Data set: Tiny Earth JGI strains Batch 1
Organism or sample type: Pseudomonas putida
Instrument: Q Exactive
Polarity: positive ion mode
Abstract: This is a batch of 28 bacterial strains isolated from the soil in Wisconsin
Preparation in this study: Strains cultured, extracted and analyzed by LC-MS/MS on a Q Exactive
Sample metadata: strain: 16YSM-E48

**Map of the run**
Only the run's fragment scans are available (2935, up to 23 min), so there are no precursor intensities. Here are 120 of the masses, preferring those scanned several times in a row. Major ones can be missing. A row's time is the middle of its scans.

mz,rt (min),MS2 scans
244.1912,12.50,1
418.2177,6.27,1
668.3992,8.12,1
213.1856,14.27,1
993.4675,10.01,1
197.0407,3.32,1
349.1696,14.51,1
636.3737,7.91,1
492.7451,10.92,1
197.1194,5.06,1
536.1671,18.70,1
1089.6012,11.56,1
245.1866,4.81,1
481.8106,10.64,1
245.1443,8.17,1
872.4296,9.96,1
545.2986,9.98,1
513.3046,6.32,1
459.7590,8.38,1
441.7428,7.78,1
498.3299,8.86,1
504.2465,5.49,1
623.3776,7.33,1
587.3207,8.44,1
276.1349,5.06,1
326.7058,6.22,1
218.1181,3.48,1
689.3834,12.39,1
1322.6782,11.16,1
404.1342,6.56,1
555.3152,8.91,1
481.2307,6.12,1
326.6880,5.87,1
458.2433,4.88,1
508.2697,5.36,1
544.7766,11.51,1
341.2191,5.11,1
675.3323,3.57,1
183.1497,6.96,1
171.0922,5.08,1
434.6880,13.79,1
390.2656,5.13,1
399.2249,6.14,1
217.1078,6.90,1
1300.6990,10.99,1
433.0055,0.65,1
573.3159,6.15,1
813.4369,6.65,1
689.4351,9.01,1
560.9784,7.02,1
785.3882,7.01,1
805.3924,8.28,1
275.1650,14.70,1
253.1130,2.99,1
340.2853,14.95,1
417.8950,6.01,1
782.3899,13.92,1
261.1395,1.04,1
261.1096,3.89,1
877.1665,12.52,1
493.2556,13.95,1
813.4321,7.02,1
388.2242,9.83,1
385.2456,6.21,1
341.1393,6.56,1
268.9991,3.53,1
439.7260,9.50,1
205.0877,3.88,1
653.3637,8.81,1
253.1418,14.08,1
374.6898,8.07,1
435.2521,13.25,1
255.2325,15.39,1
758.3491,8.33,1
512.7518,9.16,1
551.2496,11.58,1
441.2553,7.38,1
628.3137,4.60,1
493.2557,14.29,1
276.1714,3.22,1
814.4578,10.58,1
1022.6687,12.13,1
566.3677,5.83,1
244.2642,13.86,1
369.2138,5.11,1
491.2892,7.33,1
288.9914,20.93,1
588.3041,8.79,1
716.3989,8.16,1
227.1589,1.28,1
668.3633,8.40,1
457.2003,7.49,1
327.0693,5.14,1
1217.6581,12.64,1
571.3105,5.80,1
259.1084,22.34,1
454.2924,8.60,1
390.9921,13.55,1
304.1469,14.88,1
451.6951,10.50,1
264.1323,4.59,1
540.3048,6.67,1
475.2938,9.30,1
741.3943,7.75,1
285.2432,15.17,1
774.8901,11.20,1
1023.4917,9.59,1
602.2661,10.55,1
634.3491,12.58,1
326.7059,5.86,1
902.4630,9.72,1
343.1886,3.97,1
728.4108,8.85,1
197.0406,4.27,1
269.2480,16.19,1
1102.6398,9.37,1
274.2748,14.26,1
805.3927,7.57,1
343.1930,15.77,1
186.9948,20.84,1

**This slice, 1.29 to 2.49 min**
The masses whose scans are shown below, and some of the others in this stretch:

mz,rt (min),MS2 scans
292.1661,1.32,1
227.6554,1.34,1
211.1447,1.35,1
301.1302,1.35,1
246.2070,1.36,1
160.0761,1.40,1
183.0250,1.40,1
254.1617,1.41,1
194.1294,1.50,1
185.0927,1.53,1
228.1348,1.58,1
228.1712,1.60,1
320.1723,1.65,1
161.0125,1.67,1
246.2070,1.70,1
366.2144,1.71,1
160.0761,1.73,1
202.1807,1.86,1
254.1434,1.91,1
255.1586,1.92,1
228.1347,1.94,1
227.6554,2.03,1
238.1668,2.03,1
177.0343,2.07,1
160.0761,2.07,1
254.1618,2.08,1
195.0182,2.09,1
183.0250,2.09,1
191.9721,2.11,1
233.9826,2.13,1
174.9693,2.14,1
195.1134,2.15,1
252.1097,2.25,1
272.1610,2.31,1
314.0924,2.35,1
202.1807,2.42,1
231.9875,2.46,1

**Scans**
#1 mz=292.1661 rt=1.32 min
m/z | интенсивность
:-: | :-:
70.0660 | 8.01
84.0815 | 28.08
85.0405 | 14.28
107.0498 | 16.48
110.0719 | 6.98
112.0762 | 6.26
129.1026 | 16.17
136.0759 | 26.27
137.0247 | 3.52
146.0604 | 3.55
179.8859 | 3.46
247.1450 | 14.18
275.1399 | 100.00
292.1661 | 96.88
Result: The ion is C15H22N3O3+. Class: Carboxylic acids and derivatives.
Peak formulas, by exact mass:
- 292.1661: C15H22N3O3+ precursor
- 275.1399: C15H19N2O3+
- 247.1450: C14H19N2O2+
- 136.0759: C8H10NO+
- 129.1026: C6H13N2O+
- 112.0762: C6H10NO+
- 110.0719: C5H8N3+
- 107.0498: C7H7O+
- 85.0405: C3H5N2O+
- 84.0815: C5H10N+
- 70.0660: C4H8N+

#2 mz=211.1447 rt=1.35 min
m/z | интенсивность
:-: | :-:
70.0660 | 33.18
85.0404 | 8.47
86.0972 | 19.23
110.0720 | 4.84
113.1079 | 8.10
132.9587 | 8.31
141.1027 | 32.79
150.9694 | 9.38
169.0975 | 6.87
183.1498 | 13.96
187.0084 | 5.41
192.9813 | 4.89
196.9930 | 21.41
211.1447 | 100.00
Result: Ion C11H19N2O2+, likely [M+H]+ of C11H18N2O2; structure open.
Peak formulas, by exact mass:
- 211.1447: C11H19N2O2+ precursor
- 183.1498: C10H19N2O+
- 169.0975: C8H13N2O2+
- 141.1027: C7H13N2O+
- 113.1079: C6H13N2+
- 86.0972: C5H12N+
- 85.0404: C3H5N2O+
- 70.0660: C4H8N+
Possible structures for C11H18N2O2 [M+H]+ (probability):
- 0.26 Cyclo(proline-leucine), CC(C)CC1NC(=O)C2CCCN2C1=O
- 0.74 none of these

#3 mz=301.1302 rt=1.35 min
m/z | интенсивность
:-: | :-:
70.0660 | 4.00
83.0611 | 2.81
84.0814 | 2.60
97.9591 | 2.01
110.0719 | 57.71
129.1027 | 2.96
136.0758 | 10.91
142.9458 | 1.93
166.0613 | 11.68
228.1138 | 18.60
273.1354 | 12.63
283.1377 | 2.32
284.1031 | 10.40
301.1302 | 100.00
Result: The ion is C15H17N4O3+. Class: Carboxylic acids and derivatives.
Peak formulas, by exact mass:
- 301.1302: C15H17N4O3+ precursor
- 284.1031: C15H14N3O3+
- 273.1354: C14H17N4O2+
- 228.1138: C13H14N3O+
- 166.0613: C7H8N3O2+
- 136.0758: C8H10NO+
- 110.0719: C5H8N3+
- 84.0814: C5H10N+
- 83.0611: C4H7N2+
- 70.0660: C4H8N+
Possible structures (probability):
- 0.24 YH dipeptide, NC(Cc1ccc(O)cc1)C(=O)NC(Cc1cnc[nH]1)C(=O)O as [M+H-H2O]+
- 0.05 histidyltyrosine, NC(Cc1cnc[nH]1)C(=O)NC(Cc1ccc(O)cc1)C(=O)O as [M+H-H2O]+
- 0.03 O=C1NC(Cc2cnc[nH]2)C(=O)NC1Cc1ccc(O)cc1 as [M+H]+ (in silico)
- 0.68 none of these

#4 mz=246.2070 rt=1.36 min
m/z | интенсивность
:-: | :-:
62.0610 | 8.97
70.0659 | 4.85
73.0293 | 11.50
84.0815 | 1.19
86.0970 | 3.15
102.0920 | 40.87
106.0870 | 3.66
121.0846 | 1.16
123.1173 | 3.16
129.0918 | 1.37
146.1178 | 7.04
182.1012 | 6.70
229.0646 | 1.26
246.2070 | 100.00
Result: The ion is C13H28NO3+.
Peak formulas, by exact mass:
- 246.2070: C13H28NO3+ precursor
- 146.1178: C7H16NO2+
- 123.1173: C9H15+
- 106.0870: C4H12NO2+
- 102.0920: C5H12NO+
- 86.0970: C5H12N+
- 73.0293: C3H5O2+
- 70.0659: C4H8N+
- 62.0610: C2H8NO+

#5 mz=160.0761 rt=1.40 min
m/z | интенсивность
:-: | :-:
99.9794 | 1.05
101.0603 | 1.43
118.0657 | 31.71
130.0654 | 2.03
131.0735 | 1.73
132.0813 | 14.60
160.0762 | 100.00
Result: [M+H]+ of C10H9NO; probably Indole-3-acetaldehyde, O=CCc1c[nH]c2ccccc12 or a near isomer. Class: Indoles and derivatives.
Peak formulas, by exact mass:
- 160.0762: C10H10NO+ precursor
- 132.0813: C9H10N+
- 130.0654: C9H8N+
- 118.0657: C8H8N+
Possible structures for C10H9NO [M+H]+ (probability):
- 0.38 Indole-3-acetaldehyde, O=CCc1c[nH]c2ccccc12
- 0.62 none of these

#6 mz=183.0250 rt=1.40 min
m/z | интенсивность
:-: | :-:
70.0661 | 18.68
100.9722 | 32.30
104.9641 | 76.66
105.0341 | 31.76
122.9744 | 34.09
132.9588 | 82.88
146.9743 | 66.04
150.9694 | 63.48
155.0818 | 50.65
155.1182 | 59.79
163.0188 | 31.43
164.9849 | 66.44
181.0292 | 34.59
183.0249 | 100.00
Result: Losses from the precursor: HF to 163.0188. Formula: undetermined. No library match.

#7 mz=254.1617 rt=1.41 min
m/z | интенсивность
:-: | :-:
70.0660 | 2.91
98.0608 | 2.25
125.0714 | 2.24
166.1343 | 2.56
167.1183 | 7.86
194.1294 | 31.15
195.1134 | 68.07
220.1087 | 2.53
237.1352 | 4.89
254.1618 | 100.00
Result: The ion is C11H20N5O2+. Class: Carboxylic acids and derivatives.
Peak formulas, by exact mass:
- 254.1618: C11H20N5O2+ precursor
- 237.1352: C11H17N4O2+
- 195.1134: C10H15N2O2+
- 194.1294: C10H16N3O+
- 167.1183: C9H15N2O+
- 70.0660: C4H8N+

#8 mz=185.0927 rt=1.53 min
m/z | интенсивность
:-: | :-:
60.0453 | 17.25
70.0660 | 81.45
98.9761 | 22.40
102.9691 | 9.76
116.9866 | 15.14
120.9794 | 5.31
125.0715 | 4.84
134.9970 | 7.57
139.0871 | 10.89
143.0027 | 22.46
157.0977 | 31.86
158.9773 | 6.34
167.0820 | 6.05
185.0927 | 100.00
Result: Ion C8H13N2O3+, likely [M+H]+ of C8H12N2O3; structure open. Class: Carboxylic acids and derivatives.
Peak formulas, by exact mass:
- 185.0927: C8H13N2O3+ precursor
- 167.0820: C8H11N2O2+
- 157.0977: C7H13N2O2+
- 139.0871: C7H11N2O+
- 125.0715: C6H9N2O+
- 70.0660: C4H8N+
- 60.0453: C2H6NO+
Possible structures for C8H12N2O3 [M+H]+ (probability):
- 0.34 O=C1NC(CO)C(=O)N2CCCC12
- 0.66 none of these

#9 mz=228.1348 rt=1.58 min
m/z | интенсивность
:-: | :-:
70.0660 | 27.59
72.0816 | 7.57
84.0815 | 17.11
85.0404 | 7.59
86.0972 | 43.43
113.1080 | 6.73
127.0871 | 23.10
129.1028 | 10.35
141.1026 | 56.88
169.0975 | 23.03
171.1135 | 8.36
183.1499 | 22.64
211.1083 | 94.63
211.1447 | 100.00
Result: Ion C10H18N3O3+, likely [M+H]+ of C10H17N3O3; structure open. Class: Carboxylic acids and derivatives.
Peak formulas, by exact mass:
- 211.1083: C10H15N2O3+
- 171.1135: C8H15N2O2+
- 169.0975: C8H13N2O2+
- 141.1026: C7H13N2O+
- 129.1028: C6H13N2O+
- 127.0871: C6H11N2O+
- 113.1080: C6H13N2+
- 86.0972: C5H12N+
- 85.0404: C3H5N2O+
- 84.0815: C5H10N+
- 72.0816: C4H10N+
- 70.0660: C4H8N+
Possible structures for C10H17N3O3 [M+H]+ (probability):
- 0.08 Cordycedipeptide A, CCC(C)C1NC(=O)C(CC(N)=O)NC1=O
- 0.06 CC(C)CC1NC(=O)C(CC(N)=O)NC1=O
- 0.86 none of these

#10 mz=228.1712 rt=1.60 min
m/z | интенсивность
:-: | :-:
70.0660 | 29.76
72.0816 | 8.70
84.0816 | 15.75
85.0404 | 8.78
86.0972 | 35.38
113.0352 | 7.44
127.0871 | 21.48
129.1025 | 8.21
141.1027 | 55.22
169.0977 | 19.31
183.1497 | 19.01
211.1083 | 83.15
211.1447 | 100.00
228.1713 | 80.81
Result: The ion is C11H22N3O2+.
Peak formulas, by exact mass:
- 228.1713: C11H22N3O2+ precursor
- 211.1447: C11H19N2O2+
- 183.1497: C10H19N2O+
- 169.0977: C8H13N2O2+
- 141.1027: C7H13N2O+
- 129.1025: C6H13N2O+
- 127.0871: C6H11N2O+
- 113.0352: C4H5N2O2+
- 86.0972: C5H12N+
- 85.0404: C3H5N2O+
- 84.0816: C5H10N+
- 72.0816: C4H10N+
- 70.0660: C4H8N+

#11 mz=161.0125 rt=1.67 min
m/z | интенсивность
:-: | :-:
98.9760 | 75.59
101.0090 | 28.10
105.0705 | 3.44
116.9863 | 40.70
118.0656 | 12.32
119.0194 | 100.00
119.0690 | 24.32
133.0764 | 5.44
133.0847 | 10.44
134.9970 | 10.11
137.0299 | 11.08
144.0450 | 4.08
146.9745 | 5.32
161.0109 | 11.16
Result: Reads as magnesium adduct ion (MgC4H9O3S+).

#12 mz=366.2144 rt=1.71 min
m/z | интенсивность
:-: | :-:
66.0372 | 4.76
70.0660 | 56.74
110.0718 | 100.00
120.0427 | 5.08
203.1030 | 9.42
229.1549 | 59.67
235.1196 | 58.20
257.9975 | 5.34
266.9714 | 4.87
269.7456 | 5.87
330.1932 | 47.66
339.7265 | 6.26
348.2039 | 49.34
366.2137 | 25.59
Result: Ion C17H28N5O4+, likely [M+H]+ of C17H27N5O4; structure open.
Peak formulas, by exact mass:
- 366.2137: C17H28N5O4+ precursor
- 348.2039: C17H26N5O3+
- 330.1932: C17H24N5O2+
- 235.1196: C11H15N4O2+
- 229.1549: C11H21N2O3+
- 203.1030: C8H15N2O4+
- 110.0718: C5H8N3+
- 70.0660: C4H8N+
Possible structures for C17H27N5O4 [M+H]+ (probability):
- 0.28 CC(C)CC(NC(=O)C1CCCN1C(=O)C(N)Cc1cnc[nH]1)C(=O)O
- 0.17 CCC(C)C(NC(=O)C1CCCN1C(=O)C(N)Cc1cnc[nH]1)C(=O)O
- 0.55 none of these

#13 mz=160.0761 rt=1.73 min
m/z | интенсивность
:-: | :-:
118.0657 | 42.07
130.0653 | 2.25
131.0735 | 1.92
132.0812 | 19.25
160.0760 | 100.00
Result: Level 2: Indole-3-acetaldehyde | C10H9NO | [M+H]+ | O=CCc1c[nH]c2ccccc12. (Organoheterocyclic compounds / Indoles and derivatives).
Peak formulas, by exact mass:
- 160.0760: C10H10NO+ precursor
- 132.0812: C9H10N+
- 130.0653: C9H8N+ indolylmethyl (quinolinium)
- 118.0657: C8H8N+

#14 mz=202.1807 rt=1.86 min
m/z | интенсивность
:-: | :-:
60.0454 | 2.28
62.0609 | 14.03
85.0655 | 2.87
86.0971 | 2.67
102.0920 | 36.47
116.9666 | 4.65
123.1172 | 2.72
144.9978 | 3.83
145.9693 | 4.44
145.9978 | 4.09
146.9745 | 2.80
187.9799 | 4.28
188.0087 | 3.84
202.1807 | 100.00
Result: Tentatively 4-Hydroxy-1-(2-hydroxyethyl)-2,2,6,6-tetramethylpiperidine, CC1(C)CC(O)CC(C)(C)N1CCO or a related isomer (C11H23NO2, [M+H]+). This scan alone may not settle the call.
Peak formulas, by exact mass:
- 202.1807: C11H24NO2+ precursor
- 123.1172: C9H15+
- 102.0920: C5H12NO+
- 86.0971: C5H12N+
- 85.0655: C5H9O+
- 62.0609: C2H8NO+
- 60.0454: C2H6NO+
Possible structures for C11H23NO2 [M+H]+ (probability):
- 0.44 4-Hydroxy-1-(2-hydroxyethyl)-2,2,6,6-tetramethylpiperidine, CC1(C)CC(O)CC(C)(C)N1CCO
- 0.09 1-(2-hydroxyethyl)-2,2,5,5-tetramethylpiperidin-4-ol, CC1(C)CN(CCO)C(C)(C)CC1O
- 0.05 1-hydroxy-2,2,6-trimethyl-6-propylpiperidin-4-ol, CCCC1(C)CC(O)CC(C)(C)N1O
- 0.03 1-(2-hydroxyethyl)-2,2,5,6-tetramethylpiperidin-4-ol, CC1C(O)CC(C)(C)N(CCO)C1C
- 0.39 none of these

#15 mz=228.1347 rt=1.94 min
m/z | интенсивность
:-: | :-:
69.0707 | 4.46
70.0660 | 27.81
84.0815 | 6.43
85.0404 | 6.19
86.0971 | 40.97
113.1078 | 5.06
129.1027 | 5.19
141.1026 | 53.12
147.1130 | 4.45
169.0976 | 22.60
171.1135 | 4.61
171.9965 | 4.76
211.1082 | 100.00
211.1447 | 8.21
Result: Ion C10H18N3O3+, likely [M+H]+ of C10H17N3O3; structure open. Class: Carboxylic acids and derivatives.
Peak formulas, by exact mass:
- 211.1082: C10H15N2O3+
- 171.1135: C8H15N2O2+
- 169.0976: C8H13N2O2+
- 147.1130: C6H15N2O2+
- 141.1026: C7H13N2O+
- 129.1027: C6H13N2O+
- 113.1078: C6H13N2+
- 86.0971: C5H12N+
- 85.0404: C3H5N2O+
- 84.0815: C5H10N+
- 70.0660: C4H8N+
- 69.0707: C5H9+
Possible structures for C10H17N3O3 [M+H]+ (probability):
- 0.39 Cordycedipeptide A, CCC(C)C1NC(=O)C(CC(N)=O)NC1=O
- 0.20 CC(C)CC1NC(=O)C(CC(N)=O)NC1=O
- 0.41 none of these

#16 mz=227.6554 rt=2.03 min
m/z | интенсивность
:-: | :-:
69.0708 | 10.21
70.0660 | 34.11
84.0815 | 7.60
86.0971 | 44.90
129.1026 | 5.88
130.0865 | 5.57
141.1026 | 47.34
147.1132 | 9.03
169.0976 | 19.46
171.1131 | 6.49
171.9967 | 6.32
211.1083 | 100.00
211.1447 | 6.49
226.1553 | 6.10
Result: Formula: undetermined. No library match.

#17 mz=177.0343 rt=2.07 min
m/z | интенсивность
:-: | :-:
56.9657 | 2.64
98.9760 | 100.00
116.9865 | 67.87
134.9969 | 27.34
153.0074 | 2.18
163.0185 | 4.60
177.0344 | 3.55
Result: Reads as calcium adduct ion (CaC7H9N2O+).

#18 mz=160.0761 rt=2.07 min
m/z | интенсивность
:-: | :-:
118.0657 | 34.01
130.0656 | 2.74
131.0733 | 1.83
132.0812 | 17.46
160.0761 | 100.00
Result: Ion C10H10NO+, likely [M+H]+ of C10H9NO; structure open.
Peak formulas, by exact mass:
- 160.0761: C10H10NO+ precursor
- 132.0812: C9H10N+
- 130.0656: C9H8N+
- 118.0657: C8H8N+
Possible structures for C10H9NO [M+H]+ (probability):
- 0.48 Indole-3-acetaldehyde, O=CCc1c[nH]c2ccccc12
- 0.52 none of these

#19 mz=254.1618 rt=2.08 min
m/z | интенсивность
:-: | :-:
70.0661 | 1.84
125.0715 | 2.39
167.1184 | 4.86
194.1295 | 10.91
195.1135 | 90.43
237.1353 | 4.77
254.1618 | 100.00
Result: Tentatively Verpacamide A, NC(N)=NCCCC1NC(=O)C2CCCN2C1=O or a related isomer (C11H19N5O2, [M+H]+). Class: Carboxylic acids and derivatives.
Peak formulas, by exact mass:
- 254.1618: C11H20N5O2+ precursor
- 237.1353: C11H17N4O2+
- 195.1135: C10H15N2O2+
- 194.1295: C10H16N3O+
- 167.1184: C9H15N2O+

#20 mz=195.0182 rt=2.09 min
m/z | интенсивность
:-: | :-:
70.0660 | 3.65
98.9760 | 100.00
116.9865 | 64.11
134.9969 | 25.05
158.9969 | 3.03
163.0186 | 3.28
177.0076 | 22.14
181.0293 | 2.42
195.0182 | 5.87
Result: Reads as calcium adduct ion (CaC4H11O6+).

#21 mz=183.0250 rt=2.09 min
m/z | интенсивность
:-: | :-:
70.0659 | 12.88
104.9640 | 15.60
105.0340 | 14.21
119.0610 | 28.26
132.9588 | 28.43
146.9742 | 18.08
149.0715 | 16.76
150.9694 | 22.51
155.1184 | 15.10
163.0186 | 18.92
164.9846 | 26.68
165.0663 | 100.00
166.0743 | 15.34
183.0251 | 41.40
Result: Losses from the precursor: HF to 163.0186. Formula: undetermined. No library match.

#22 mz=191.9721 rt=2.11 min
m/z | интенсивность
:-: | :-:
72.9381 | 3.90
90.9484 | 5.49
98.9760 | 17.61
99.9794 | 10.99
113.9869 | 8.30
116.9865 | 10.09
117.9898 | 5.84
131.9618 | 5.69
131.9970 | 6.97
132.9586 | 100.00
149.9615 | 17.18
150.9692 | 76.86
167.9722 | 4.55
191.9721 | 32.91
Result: Likely inorganic or metal-containing ion.

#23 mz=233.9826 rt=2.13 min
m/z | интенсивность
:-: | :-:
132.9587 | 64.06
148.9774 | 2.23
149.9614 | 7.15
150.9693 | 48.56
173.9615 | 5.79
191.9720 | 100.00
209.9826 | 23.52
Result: Likely inorganic or metal-containing ion.

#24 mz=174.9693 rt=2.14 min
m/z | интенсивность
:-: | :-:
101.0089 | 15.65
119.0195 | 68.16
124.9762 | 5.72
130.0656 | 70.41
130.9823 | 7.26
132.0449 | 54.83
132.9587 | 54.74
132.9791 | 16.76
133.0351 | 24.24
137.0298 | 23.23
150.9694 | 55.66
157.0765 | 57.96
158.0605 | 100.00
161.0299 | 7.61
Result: Likely inorganic or metal-containing ion. This scan alone may not settle the call.

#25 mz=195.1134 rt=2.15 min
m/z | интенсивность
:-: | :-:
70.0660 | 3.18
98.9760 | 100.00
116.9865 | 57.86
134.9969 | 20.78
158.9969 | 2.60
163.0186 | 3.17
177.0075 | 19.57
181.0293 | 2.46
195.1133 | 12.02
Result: Best ion formula, uncertain: C10H15N2O2+. Some main peaks are unassigned, so the spectrum may be mixed.

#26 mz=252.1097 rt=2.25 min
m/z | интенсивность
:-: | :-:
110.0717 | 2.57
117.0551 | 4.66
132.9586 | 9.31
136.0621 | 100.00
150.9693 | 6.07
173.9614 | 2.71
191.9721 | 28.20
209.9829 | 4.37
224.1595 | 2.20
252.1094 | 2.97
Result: Ion C10H14N5O3+, likely [M+H]+ of C10H13N5O3; structure open.
Peak formulas, by exact mass:
- 252.1094: C10H14N5O3+ precursor
- 136.0621: C5H6N5+
- 117.0551: C5H9O3+
Possible structures for C10H13N5O3 [M+H]+ (probability):
- 0.35 cordycepin, Nc1ncnc2c1ncn2C1OC(CO)CC1O
- 0.05 Oxetanocin A, Nc1ncnc2c1ncn2C1OC(CO)C1CO
- 0.04 Deoxyadenosine, Nc1ncnc2c1ncn2C1CC(O)C(CO)O1
- 0.56 none of these

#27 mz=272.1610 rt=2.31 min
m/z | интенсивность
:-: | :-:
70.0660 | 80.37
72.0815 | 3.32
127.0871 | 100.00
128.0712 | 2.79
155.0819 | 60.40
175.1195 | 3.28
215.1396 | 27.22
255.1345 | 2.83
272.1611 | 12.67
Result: Tentatively Gly-Pro-Val, CC(C)C(NC(=O)C1CCCN1C(=O)CN)C(=O)O or a related isomer (C12H21N3O4, [M+H]+). Class: Polypeptides.
Peak formulas, by exact mass:
- 272.1611: C12H22N3O4+ precursor
- 215.1396: C10H19N2O3+
- 155.0819: C7H11N2O2+
- 127.0871: C6H11N2O+
- 70.0660: C4H8N+

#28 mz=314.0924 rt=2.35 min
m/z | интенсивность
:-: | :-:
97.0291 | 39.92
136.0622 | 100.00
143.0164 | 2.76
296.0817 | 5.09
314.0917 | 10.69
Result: Likely 5'-Deoxy-5'-(methylsulfinyl)adenosine, C[S+]([O-])CC1OC(n2cnc3c(N)ncnc32)C(O)C1O (C11H15N5O4S, [M+H]+). Class: 5'-deoxyribonucleosides.
Peak formulas, by exact mass:
- 314.0917: C11H16N5O4S+ precursor
- 296.0817: C11H14N5O3S+
- 136.0622: C5H6N5+ protonated adenine
- 97.0291: C5H5O2+
Possible structures for C11H15N5O4S [M+H]+ (probability):
- 0.72 5'-Deoxy-5'-(methylsulfinyl)adenosine, C[S+]([O-])CC1OC(n2cnc3c(N)ncnc32)C(O)C1O
- 0.28 none of these

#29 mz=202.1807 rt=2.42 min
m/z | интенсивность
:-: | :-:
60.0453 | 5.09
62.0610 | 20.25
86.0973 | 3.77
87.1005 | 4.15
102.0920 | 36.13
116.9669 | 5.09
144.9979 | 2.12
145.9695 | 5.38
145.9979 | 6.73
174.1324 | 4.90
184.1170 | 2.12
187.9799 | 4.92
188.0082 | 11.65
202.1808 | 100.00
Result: Tentatively 4-Hydroxy-1-(2-hydroxyethyl)-2,2,6,6-tetramethylpiperidine, CC1(C)CC(O)CC(C)(C)N1CCO or a related isomer (C11H23NO2, [M+H]+).
Peak formulas, by exact mass:
- 202.1808: C11H24NO2+ precursor
- 102.0920: C5H12NO+
- 86.0973: C5H12N+
- 62.0610: C2H8NO+
- 60.0453: C2H6NO+
Possible structures for C11H23NO2 [M+H]+ (probability):
- 0.48 4-Hydroxy-1-(2-hydroxyethyl)-2,2,6,6-tetramethylpiperidine, CC1(C)CC(O)CC(C)(C)N1CCO
- 0.10 1-(2-hydroxyethyl)-2,2,5,5-tetramethylpiperidin-4-ol, CC1(C)CN(CCO)C(C)(C)CC1O
- 0.06 1-hydroxy-2,2,6-trimethyl-6-propylpiperidin-4-ol, CCCC1(C)CC(O)CC(C)(C)N1O
- 0.04 1-(2-hydroxyethyl)-2,2,5,6-tetramethylpiperidin-4-ol, CC1C(O)CC(C)(C)N(CCO)C1C
- 0.32 none of these

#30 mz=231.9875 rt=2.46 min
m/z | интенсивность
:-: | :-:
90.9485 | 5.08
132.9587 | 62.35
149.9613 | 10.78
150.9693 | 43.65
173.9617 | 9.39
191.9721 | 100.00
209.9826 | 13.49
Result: Likely inorganic or metal-containing ion.

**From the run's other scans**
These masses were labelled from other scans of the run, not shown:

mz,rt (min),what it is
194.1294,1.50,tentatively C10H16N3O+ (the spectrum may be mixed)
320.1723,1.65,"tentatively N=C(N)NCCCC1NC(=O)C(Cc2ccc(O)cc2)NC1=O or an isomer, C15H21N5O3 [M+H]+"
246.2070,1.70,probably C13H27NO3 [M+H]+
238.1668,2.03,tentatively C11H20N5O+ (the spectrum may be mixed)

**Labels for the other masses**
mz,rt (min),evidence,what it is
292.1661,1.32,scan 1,C15H22N3O3+
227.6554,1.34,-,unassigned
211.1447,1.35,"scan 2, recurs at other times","probably C11H18N2O2 [M+H]+ (perhaps background, or a peak's tail)"
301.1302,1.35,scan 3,C15H17N4O3+
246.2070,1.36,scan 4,C13H28NO3+
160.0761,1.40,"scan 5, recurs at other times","likely Indole-3-acetaldehyde or an isomer, C10H9NO [M+H]+ (perhaps background, or a peak's tail)"
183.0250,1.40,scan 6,unassigned
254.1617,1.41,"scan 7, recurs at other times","C11H20N5O2+ (perhaps background, or a peak's tail)"
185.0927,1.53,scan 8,probably C8H12N2O3 [M+H]+
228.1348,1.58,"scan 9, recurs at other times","probably C10H17N3O3 [M+H]+ (perhaps background, or a peak's tail)"
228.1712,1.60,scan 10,C11H22N3O2+
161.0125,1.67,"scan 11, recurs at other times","probably a magnesium adduct ion (perhaps background, or a peak's tail)"
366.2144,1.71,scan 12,probably C17H27N5O4 [M+H]+
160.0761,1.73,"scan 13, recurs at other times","putatively Indole-3-acetaldehyde, C10H9NO [M+H]+ (perhaps background, or a peak's tail)"
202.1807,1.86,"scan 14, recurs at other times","tentatively 4-Hydroxy-1-(2-hydroxyethyl)-2,2,6,6-tetramethylpiperidine or an isomer, C11H23NO2 [M+H]+, usually a lab contaminant (perhaps background, or a peak's tail)"
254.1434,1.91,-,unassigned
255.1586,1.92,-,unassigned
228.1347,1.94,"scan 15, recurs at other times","probably C10H17N3O3 [M+H]+ (perhaps background, or a peak's tail)"
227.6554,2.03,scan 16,unassigned
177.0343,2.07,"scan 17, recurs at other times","probably a calcium adduct ion (perhaps background, or a peak's tail)"
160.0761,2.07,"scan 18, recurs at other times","probably C10H9NO [M+H]+ (perhaps background, or a peak's tail)"
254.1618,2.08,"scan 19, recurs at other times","tentatively Verpacamide A or an isomer, C11H19N5O2 [M+H]+ (perhaps background, or a peak's tail)"
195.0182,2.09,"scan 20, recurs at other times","probably a calcium adduct ion (perhaps background, or a peak's tail)"
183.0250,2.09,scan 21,unassigned
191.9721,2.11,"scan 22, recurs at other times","probably an inorganic or metal-containing ion (perhaps background, or a peak's tail)"
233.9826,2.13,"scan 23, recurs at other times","probably an inorganic or metal-containing ion (perhaps background, or a peak's tail)"
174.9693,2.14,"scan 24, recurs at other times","probably an inorganic or metal-containing ion (perhaps background, or a peak's tail)"
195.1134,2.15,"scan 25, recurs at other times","tentatively C10H15N2O2+ (the spectrum may be mixed) (perhaps background, or a peak's tail)"
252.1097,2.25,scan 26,probably C10H13N5O3 [M+H]+
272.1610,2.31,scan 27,"tentatively Gly-Pro-Val or an isomer, C12H21N3O4 [M+H]+"
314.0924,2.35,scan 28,"likely 5'-Deoxy-5'-(methylsulfinyl)adenosine, C11H15N5O4S [M+H]+"
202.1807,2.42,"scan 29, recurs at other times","tentatively 4-Hydroxy-1-(2-hydroxyethyl)-2,2,6,6-tetramethylpiperidine or an isomer, C11H23NO2 [M+H]+, usually a lab contaminant (perhaps background, or a peak's tail)"
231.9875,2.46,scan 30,probably an inorganic or metal-containing ion